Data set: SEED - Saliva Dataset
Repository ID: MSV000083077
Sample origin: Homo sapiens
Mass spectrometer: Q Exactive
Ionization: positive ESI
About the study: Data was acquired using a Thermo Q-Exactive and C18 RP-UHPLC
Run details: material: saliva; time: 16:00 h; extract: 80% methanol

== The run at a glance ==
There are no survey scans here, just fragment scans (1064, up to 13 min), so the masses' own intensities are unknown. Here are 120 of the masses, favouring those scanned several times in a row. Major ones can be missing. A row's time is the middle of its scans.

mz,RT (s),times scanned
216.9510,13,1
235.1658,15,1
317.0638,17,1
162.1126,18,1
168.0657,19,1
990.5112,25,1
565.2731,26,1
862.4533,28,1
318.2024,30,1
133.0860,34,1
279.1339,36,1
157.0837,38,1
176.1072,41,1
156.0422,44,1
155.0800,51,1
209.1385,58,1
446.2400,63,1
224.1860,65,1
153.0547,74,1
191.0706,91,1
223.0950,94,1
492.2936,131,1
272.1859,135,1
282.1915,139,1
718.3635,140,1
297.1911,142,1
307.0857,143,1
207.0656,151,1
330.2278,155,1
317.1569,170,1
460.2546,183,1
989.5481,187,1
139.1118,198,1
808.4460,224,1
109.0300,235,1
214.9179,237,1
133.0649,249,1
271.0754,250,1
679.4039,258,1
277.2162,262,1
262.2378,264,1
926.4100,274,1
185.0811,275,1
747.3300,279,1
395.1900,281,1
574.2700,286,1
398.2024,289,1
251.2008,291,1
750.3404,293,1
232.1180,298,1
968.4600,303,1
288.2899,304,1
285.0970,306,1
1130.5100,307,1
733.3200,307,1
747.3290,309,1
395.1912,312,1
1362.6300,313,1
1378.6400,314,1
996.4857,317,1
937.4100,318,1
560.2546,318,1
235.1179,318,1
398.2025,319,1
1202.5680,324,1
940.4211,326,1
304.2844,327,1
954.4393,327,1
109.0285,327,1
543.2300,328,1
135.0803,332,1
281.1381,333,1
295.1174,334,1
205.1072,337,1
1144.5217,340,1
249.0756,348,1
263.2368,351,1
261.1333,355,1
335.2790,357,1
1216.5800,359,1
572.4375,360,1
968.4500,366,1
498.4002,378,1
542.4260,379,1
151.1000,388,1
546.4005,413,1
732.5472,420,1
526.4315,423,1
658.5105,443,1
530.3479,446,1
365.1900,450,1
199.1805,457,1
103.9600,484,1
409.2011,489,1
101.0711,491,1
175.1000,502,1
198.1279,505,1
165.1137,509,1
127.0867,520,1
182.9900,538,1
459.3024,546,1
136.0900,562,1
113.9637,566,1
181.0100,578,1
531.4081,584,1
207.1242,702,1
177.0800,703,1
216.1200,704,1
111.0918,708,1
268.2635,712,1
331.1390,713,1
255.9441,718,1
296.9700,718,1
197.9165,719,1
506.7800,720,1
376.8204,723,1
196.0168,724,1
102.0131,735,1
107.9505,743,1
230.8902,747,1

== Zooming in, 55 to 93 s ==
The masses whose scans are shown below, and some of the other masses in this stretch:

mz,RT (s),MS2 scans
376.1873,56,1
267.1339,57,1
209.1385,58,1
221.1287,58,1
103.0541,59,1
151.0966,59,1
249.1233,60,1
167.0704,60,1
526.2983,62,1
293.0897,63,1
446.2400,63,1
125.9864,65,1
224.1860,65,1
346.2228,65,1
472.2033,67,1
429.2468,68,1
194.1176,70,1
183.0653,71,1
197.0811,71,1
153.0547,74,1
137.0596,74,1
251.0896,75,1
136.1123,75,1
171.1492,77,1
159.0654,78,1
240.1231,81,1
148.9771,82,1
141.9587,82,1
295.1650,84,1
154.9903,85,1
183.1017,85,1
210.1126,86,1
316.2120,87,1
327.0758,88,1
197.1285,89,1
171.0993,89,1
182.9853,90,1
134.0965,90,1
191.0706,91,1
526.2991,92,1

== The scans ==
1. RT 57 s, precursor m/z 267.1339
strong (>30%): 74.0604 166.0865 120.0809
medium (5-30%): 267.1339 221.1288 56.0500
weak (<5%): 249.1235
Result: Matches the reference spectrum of H-Thr-Phe-OH. Formula C13H18N2O4, ion [M+H]+, structure N(C(=O)C(N)C(C)O)C(Cc1ccccc1)C(=O)O. Class: Carboxylic acids and derivatives.
Peak formulas, by exact mass: 267.1339: precursor; 249.1235: C13H17N2O3+ loss of H2O; 221.1288: C12H17N2O2+ loss of CH2O2; 166.0865: C9H12NO2+ (*NC(Cc1ccccc1)C(=O)O); 120.0809: C8H10N+ phenylalanine immonium; 74.0604: C3H8NO+ loss of C10H11NO3; 56.0500: C3H6N+

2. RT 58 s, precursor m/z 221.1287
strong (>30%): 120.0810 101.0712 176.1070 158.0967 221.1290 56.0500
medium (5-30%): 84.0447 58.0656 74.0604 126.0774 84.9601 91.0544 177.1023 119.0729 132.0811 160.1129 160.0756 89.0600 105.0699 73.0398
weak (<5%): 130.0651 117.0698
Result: The ion is C12H17N2O2+.
Peak formulas, by exact mass: 221.1290: precursor; 177.1023: C10H13N2O+ loss of C2H4O; 176.1070: C11H14NO+ loss of CH3NO; 160.1129: C11H14N+ loss of CH3NO2; 160.0756: C10H10NO+ loss of C2H7NO; 158.0967: C11H12N+ loss of CH5NO2; 132.0811: C9H10N+ loss of C3H7NO2; 130.0651: C9H8N+ loss of C3H9NO2; 120.0810: C8H10N+ loss of C4H7NO2; 117.0698: C9H9+ loss of C3H8N2O2; 105.0699: C8H9+ loss of C4H8N2O2; 101.0712: C4H9N2O+ loss of C8H8O; 91.0544: C7H7+ loss of C5H10N2O2; 84.0447: C4H6NO+ loss of C8H11NO; 74.0604: C3H8NO+ loss of C9H9NO; 73.0398: C2H5N2O+ loss of C10H12O; 58.0656: C3H8N+ loss of C9H9NO2; 56.0500: C3H6N+ loss of C9H11NO2

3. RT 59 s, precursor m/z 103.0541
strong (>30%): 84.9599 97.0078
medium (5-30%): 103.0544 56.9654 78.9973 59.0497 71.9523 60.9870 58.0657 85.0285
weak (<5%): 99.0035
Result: Tentative composition C8H7+. May be an in-source fragment. Some main peaks are unassigned, so the spectrum may be mixed.

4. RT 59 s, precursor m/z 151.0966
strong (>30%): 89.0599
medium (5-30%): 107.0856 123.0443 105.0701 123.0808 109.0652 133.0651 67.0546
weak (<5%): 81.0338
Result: The ion is C6H15O4+. Likely class: Organooxygen compounds. May be an in-source fragment.
Peak formulas, by exact mass: 89.0599: C4H9O2+ loss of C2H6O2; 81.0338: C5H5O+; 67.0546: C5H7+

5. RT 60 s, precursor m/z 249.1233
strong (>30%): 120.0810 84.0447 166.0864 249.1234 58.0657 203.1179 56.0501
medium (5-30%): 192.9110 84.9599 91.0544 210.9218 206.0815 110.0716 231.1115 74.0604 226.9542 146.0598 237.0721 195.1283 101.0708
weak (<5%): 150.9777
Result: Elutes with scan 1, and the two masses fit one molecule, C13H18N2O4, as [M+H]+ there and [M+H-H2O]+ here. So this ion is probably C13H17N2O3+.
Peak formulas, by exact mass: 249.1234: precursor; 206.0815: C11H12NO3+ loss of C2H5N; 203.1179: C12H15N2O+ loss of CH2O2; 166.0864: C9H12NO2+ loss of C4H5NO; 146.0598: C9H8NO+ loss of C4H9NO2; 120.0810: C8H10N+ loss of C5H7NO3; 101.0708: C4H9N2O+ loss of C9H8O2; 91.0544: C7H7+ loss of C6H10N2O3; 84.0447: C4H6NO+ loss of C9H11NO2; 74.0604: C3H8NO+ loss of C10H9NO2; 58.0657: C3H8N+ loss of C10H9NO3; 56.0501: C3H6N+ loss of C10H11NO3

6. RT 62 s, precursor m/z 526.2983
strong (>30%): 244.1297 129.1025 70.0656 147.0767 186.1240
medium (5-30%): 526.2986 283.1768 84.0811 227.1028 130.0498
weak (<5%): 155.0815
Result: The ion is C23H40N7O7+. Likely class: Polypeptides.
Peak formulas, by exact mass: 526.2986: precursor; 283.1768: C13H23N4O3+; 244.1297: C10H18N3O4+; 227.1028: C10H15N2O4+; 186.1240: C8H16N3O2+; 155.0815: C7H11N2O2+; 147.0767: C5H11N2O3+; 130.0498: C5H8NO3+; 129.1025: C6H13N2O+; 84.0811: C5H10N+; 70.0656: C4H8N+

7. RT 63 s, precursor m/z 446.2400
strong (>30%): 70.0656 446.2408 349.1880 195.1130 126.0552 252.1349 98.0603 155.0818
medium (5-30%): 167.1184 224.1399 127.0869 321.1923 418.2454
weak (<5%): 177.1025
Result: Likely formula C22H31N5O5 ([M+H]+, ion C22H32N5O5+).
Candidates for C22H31N5O5 [M+H]+, with the chance of each: O=C1NCC(=O)N2CCCC2C(=O)N2CCCC2C(=O)N2CCCC2C(=O)N2CCCC12 (in silico) (20%); other (80%)
Peak formulas, by exact mass: 446.2408: precursor; 418.2454: C21H32N5O4+ loss of CO; 349.1880: C17H25N4O4+ loss of C5H7NO; 321.1923: C16H25N4O3+ loss of C6H7NO2; 252.1349: C12H18N3O3+ loss of C10H14N2O2; 224.1399: C11H18N3O2+; 195.1130: C10H15N2O2+; 177.1025: C10H13N2O+; 167.1184: C9H15N2O+; 155.0818: C7H11N2O2+; 127.0869: C6H11N2O+; 126.0552: C6H8NO2+; 98.0603: C5H8NO+; 70.0656: C4H8N+

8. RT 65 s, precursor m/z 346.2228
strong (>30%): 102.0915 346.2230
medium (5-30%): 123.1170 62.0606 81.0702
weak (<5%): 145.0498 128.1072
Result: The ion is C17H32NO6+.
Peak formulas, by exact mass: 346.2230: precursor; 145.0498: C6H9O4+; 128.1072: C7H14NO+; 123.1170: C9H15+; 102.0915: C5H12NO+; 81.0702: C6H9+; 62.0606: C2H8NO+

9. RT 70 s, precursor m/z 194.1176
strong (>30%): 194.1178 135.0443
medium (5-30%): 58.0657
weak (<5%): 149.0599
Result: [M]+ of C11H16NO2; best candidate, uncertain: (4-carboxyphenyl)methyl-trimethylazanium, C[N+](C)(C)Cc1ccc(C(=O)O)cc1.
Candidates for C11H16NO2 [M]+, with the chance of each: (4-carboxyphenyl)methyl-trimethylazanium, C[N+](C)(C)Cc1ccc(C(=O)O)cc1 (57%); (3-carboxyphenyl)methyl-trimethylazanium, C[N+](C)(C)Cc1cccc(C(=O)O)c1 (6%); other (37%)
Peak formulas, by exact mass: 194.1178: precursor; 149.0599: C9H9O2+ loss of C2H7N; 135.0443: C8H7O2+ loss of C3H9N; 58.0657: C3H8N+ loss of C8H8O2

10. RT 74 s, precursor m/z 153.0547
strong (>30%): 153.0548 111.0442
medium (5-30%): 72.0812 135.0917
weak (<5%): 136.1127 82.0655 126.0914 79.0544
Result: [M+H]+ of C8H8O3; best candidate, uncertain: 3',4'-Dihydroxyacetophenone, CC(=O)c1ccc(O)c(O)c1.
Candidates for C8H8O3 [M+H]+, with the chance of each: 3',4'-Dihydroxyacetophenone, CC(=O)c1ccc(O)c(O)c1 (51%); 3',5'-Dihydroxyacetophenone, CC(=O)c1cc(O)cc(O)c1 (18%); 2',4'-dihydroxyacetophenone, CC(=O)c1ccc(O)cc1O (6%); 2',3'-Dihydroxyacetophenone, CC(=O)c1cccc(O)c1O (4%); other (21%)
Peak formulas, by exact mass: 153.0548: precursor; 111.0442: C6H7O2+ loss of C2H2O; 79.0544: C6H7+ loss of C2H2O3

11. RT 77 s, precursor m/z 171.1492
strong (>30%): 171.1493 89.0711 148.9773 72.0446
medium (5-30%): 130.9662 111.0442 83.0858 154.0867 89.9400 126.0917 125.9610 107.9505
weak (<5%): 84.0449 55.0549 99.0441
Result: [M+H]+ of C9H18N2O; best candidate, uncertain: 3-Cyclohexyl-1,1-dimethylurea, CN(C)C(=O)NC1CCCCC1.
Candidates for C9H18N2O [M+H]+, with the chance of each: 3-Cyclohexyl-1,1-dimethylurea, CN(C)C(=O)NC1CCCCC1 (58%); other (42%)
Peak formulas, by exact mass: 171.1493: precursor; 126.0917: C7H12NO+ loss of C2H7N; 89.0711: C3H9N2O+ loss of C6H10; 84.0449: C4H6NO+ loss of C5H13N; 83.0858: C6H11+ loss of C3H8N2O; 72.0446: C3H6NO+ loss of C6H13N; 55.0549: C4H7+ loss of C5H12N2O

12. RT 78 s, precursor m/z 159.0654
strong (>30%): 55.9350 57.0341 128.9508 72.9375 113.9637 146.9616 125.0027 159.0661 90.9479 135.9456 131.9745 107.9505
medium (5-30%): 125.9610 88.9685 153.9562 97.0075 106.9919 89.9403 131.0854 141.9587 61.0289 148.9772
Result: Tentative composition C7H11O4+. A better scan would help confirm this. Some main peaks are unassigned, so the spectrum may be mixed.

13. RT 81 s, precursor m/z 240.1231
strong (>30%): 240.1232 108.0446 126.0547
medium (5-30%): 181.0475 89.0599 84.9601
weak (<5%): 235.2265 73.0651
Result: The ion is C12H18NO4+.
Peak formulas, by exact mass: 240.1232: precursor; 126.0547: C6H8NO2+ loss of C6H10O2; 108.0446: C6H6NO+ loss of C6H12O3; 89.0599: C4H9O2+ loss of C8H9NO2; 73.0651: C4H9O+ loss of C8H9NO3

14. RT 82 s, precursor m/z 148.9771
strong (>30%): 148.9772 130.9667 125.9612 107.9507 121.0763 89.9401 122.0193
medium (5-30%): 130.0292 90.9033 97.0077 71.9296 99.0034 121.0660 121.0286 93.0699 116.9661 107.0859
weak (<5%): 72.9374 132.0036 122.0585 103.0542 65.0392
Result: Probably not a sample metabolite as such: iron adduct ion, FeC2H7NO3+.

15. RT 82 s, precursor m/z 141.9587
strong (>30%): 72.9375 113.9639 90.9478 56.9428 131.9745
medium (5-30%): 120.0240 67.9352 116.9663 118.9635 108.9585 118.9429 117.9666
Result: Reads as inorganic or metal-containing ion.

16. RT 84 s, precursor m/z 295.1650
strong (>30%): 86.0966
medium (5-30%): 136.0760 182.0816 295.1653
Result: [M+H]+ of C15H22N2O4; a weak lead is H-Leu-Tyr-OH, CC(C)CC(N)C(=O)NC(Cc1ccc(O)cc1)C(=O)O or something close to it.
Peak formulas, by exact mass: 295.1653: precursor; 182.0816: C9H12NO3+ loss of C6H11NO; 136.0760: C8H10NO+ loss of C7H13NO3; 86.0966: C5H12N+

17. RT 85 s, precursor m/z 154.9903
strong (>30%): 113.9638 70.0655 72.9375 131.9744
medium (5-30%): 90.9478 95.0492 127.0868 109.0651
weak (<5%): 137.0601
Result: Probably not a sample metabolite as such: iron adduct ion, FeC4H7N2O+.

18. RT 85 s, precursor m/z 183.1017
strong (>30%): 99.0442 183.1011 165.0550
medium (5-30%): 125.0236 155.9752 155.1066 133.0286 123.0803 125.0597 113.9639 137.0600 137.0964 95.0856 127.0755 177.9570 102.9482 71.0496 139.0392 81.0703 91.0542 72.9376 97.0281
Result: Likely formula C10H14O3 ([M+H]+, ion C10H15O3+).
Peak formulas, by exact mass: 183.1011: precursor; 155.1066: C9H15O2+ loss of CO; 139.0392: C7H7O3+ loss of C3H8; 137.0964: C9H13O+ loss of CH2O2; 137.0600: C8H9O2+ loss of C2H6O; 127.0755: C7H11O2+ loss of C3H4O; 125.0597: C7H9O2+ loss of C3H6O; 125.0236: C6H5O3+ loss of C4H10; 123.0803: C8H11O+ loss of C2H4O2; 99.0442: C5H7O2+ loss of C5H8O; 97.0281: C5H5O2+ loss of C5H10O; 95.0856: C7H11+ loss of C3H4O3; 91.0542: C7H7+ loss of C3H8O3; 81.0703: C6H9+ loss of C4H6O3; 71.0496: C4H7O+ loss of C6H8O2

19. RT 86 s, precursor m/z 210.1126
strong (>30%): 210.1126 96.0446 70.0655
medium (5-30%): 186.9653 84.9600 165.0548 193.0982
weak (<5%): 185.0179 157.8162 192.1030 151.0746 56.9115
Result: Tentative composition C11H16NO3+.
Peak formulas, by exact mass: 210.1126: precursor; 192.1030: C11H14NO2+ loss of H2O; 165.0548: C9H9O3+ loss of C2H7N; 151.0746: C9H11O2+ loss of C2H5NO; 96.0446: C5H6NO+ loss of C6H10O2; 70.0655: C4H8N+ loss of C7H8O3

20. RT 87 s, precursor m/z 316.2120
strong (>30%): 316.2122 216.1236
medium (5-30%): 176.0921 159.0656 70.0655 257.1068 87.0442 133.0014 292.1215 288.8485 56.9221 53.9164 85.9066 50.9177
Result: Likely formula C16H29NO5 ([M+H]+, ion C16H30NO5+).
Candidates for C16H29NO5 [M+H]+, with the chance of each: C=C(CC(=O)OC)OOCCN1C(C)(C)CC(O)CC1(C)C (34%); COC(=O)CCC(=O)OCCN1C(C)(C)CC(O)CC1(C)C (14%); COC(=O)CCC(=O)OCCN1C(C)(C)CCC(O)C1(C)C (9%); CC(C)(C)OC(=O)N1CCC(OCCCC2(C)OCCO2)C1 (3%); other (40%)
Peak formulas, by exact mass: 316.2122: precursor; 216.1236: C10H18NO4+ loss of C6H12O; 176.0921: C7H14NO4+ loss of C9H16O; 159.0656: C7H11O4+ loss of C9H19NO; 87.0442: C4H7O2+; 70.0655: C4H8N+

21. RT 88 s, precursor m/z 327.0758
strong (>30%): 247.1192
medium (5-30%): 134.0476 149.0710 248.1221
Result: Tentative composition C12H15N4O5S+.
Peak formulas, by exact mass: 247.1192: C12H15N4O2+ loss of SO3; 149.0710: C8H9N2O+ loss of C4H6N2O4S; 134.0476: C7H6N2O+•

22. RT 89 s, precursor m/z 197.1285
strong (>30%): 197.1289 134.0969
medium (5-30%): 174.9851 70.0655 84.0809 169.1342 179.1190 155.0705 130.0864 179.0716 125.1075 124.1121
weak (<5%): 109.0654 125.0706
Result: [M+H]+ of C10H16N2O2; best candidate, uncertain: alpha-Amino-1H-pyrrole-1-hexanoic acid, NC(CCCCn1cccc1)C(=O)O.
Candidates for C10H16N2O2 [M+H]+, with the chance of each: alpha-Amino-1H-pyrrole-1-hexanoic acid, NC(CCCCn1cccc1)C(=O)O (52%); Amyclenomycin, NC1C=CC(CCC(N)C(=O)O)C=C1 (4%); other (44%)
Peak formulas, by exact mass: 197.1289: precursor; 179.1190: C10H15N2O+ loss of H2O; 169.1342: C9H17N2O+ loss of CO; 134.0969: C9H12N+ loss of CH5NO2; 130.0864: C6H12NO2+ loss of C4H5N; 125.1075: C7H13N2+ loss of C3H4O2; 125.0706: C6H9N2O+ loss of C4H8O; 124.1121: C8H14N+ loss of C2H3NO2; 109.0654: C7H9O+ loss of C3H8N2O; 84.0809: C5H10N+ loss of C5H7NO2; 70.0655: C4H8N+ loss of C6H9NO2

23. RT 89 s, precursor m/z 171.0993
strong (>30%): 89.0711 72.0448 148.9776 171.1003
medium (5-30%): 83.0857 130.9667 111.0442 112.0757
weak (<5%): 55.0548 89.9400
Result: Tentative composition C7H16NaO3+. This ion alone may not settle the call. Some main peaks are unassigned, so the spectrum may be mixed.

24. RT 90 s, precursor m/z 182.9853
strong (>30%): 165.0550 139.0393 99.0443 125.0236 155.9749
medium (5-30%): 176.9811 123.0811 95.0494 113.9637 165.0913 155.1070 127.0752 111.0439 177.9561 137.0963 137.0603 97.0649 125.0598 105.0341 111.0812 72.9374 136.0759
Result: Reads as inorganic or metal-containing ion. A better scan would help confirm this.

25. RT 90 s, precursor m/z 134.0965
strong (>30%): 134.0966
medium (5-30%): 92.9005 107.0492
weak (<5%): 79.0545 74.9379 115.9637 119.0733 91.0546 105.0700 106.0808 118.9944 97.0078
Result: The ion is C9H12N+. May be an in-source fragment.

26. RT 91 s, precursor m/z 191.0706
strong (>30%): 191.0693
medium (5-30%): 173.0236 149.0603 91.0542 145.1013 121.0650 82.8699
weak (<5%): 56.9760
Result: Tentative composition C11H11O3+.

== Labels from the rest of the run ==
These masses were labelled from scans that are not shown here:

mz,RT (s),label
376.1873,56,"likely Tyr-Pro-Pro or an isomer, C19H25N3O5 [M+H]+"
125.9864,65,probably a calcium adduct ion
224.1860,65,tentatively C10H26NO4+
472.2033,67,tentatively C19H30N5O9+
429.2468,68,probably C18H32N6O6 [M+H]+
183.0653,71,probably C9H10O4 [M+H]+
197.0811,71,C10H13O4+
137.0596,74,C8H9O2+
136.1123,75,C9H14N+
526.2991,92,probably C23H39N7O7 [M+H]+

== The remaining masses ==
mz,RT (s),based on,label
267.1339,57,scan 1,"putatively H-Thr-Phe-OH, C13H18N2O4 [M+H]+"
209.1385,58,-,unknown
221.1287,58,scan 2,C12H17N2O2+
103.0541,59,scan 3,tentatively C8H7+ (the spectrum may be mixed)
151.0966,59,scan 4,C6H15O4+
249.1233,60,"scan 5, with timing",probably [M+H-H2O]+ of the molecule that gives 267.1339 (putatively H-Thr-Phe-OH)
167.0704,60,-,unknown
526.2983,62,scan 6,C23H40N7O7+
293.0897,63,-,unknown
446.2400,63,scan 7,probably C22H31N5O5 [M+H]+
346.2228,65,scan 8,C17H32NO6+
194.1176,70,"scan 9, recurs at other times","tentatively (4-carboxyphenyl)methyl-trimethylazanium, C11H16NO2 [M]+, usually a lab contaminant (perhaps background, or a peak's tail)"
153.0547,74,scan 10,"tentatively 3',4'-Dihydroxyacetophenone, C8H8O3 [M+H]+"
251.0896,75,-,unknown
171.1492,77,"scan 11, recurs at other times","tentatively 3-Cyclohexyl-1,1-dimethylurea, C9H18N2O [M+H]+ (perhaps background, or a peak's tail)"
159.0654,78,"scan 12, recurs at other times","tentatively C7H11O4+ (the spectrum may be mixed) (perhaps background, or a peak's tail)"
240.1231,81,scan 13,C12H18NO4+
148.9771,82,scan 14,probably an iron adduct ion
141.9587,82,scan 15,probably an inorganic or metal-containing ion
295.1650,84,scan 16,"tentatively H-Leu-Tyr-OH or an isomer, C15H22N2O4 [M+H]+"
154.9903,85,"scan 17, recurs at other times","probably an iron adduct ion (perhaps background, or a peak's tail)"
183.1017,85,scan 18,probably C10H14O3 [M+H]+
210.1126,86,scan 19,tentatively C11H16NO3+
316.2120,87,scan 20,probably C16H29NO5 [M+H]+
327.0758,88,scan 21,tentatively C12H15N4O5S+
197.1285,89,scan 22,"tentatively alpha-Amino-1H-pyrrole-1-hexanoic acid, C10H16N2O2 [M+H]+"
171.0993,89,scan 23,tentatively C7H16NaO3+ (the spectrum may be mixed)
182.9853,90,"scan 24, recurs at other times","probably an inorganic or metal-containing ion (perhaps background, or a peak's tail)"
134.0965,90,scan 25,probably C9H12N+
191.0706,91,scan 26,tentatively C11H11O3+

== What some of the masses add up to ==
- At 57 s, 2 masses probably come from one molecule, putatively H-Thr-Phe-OH (C13H18N2O4): 267.1339 [M+H]+ and 249.1233 [M+H-H2O]+.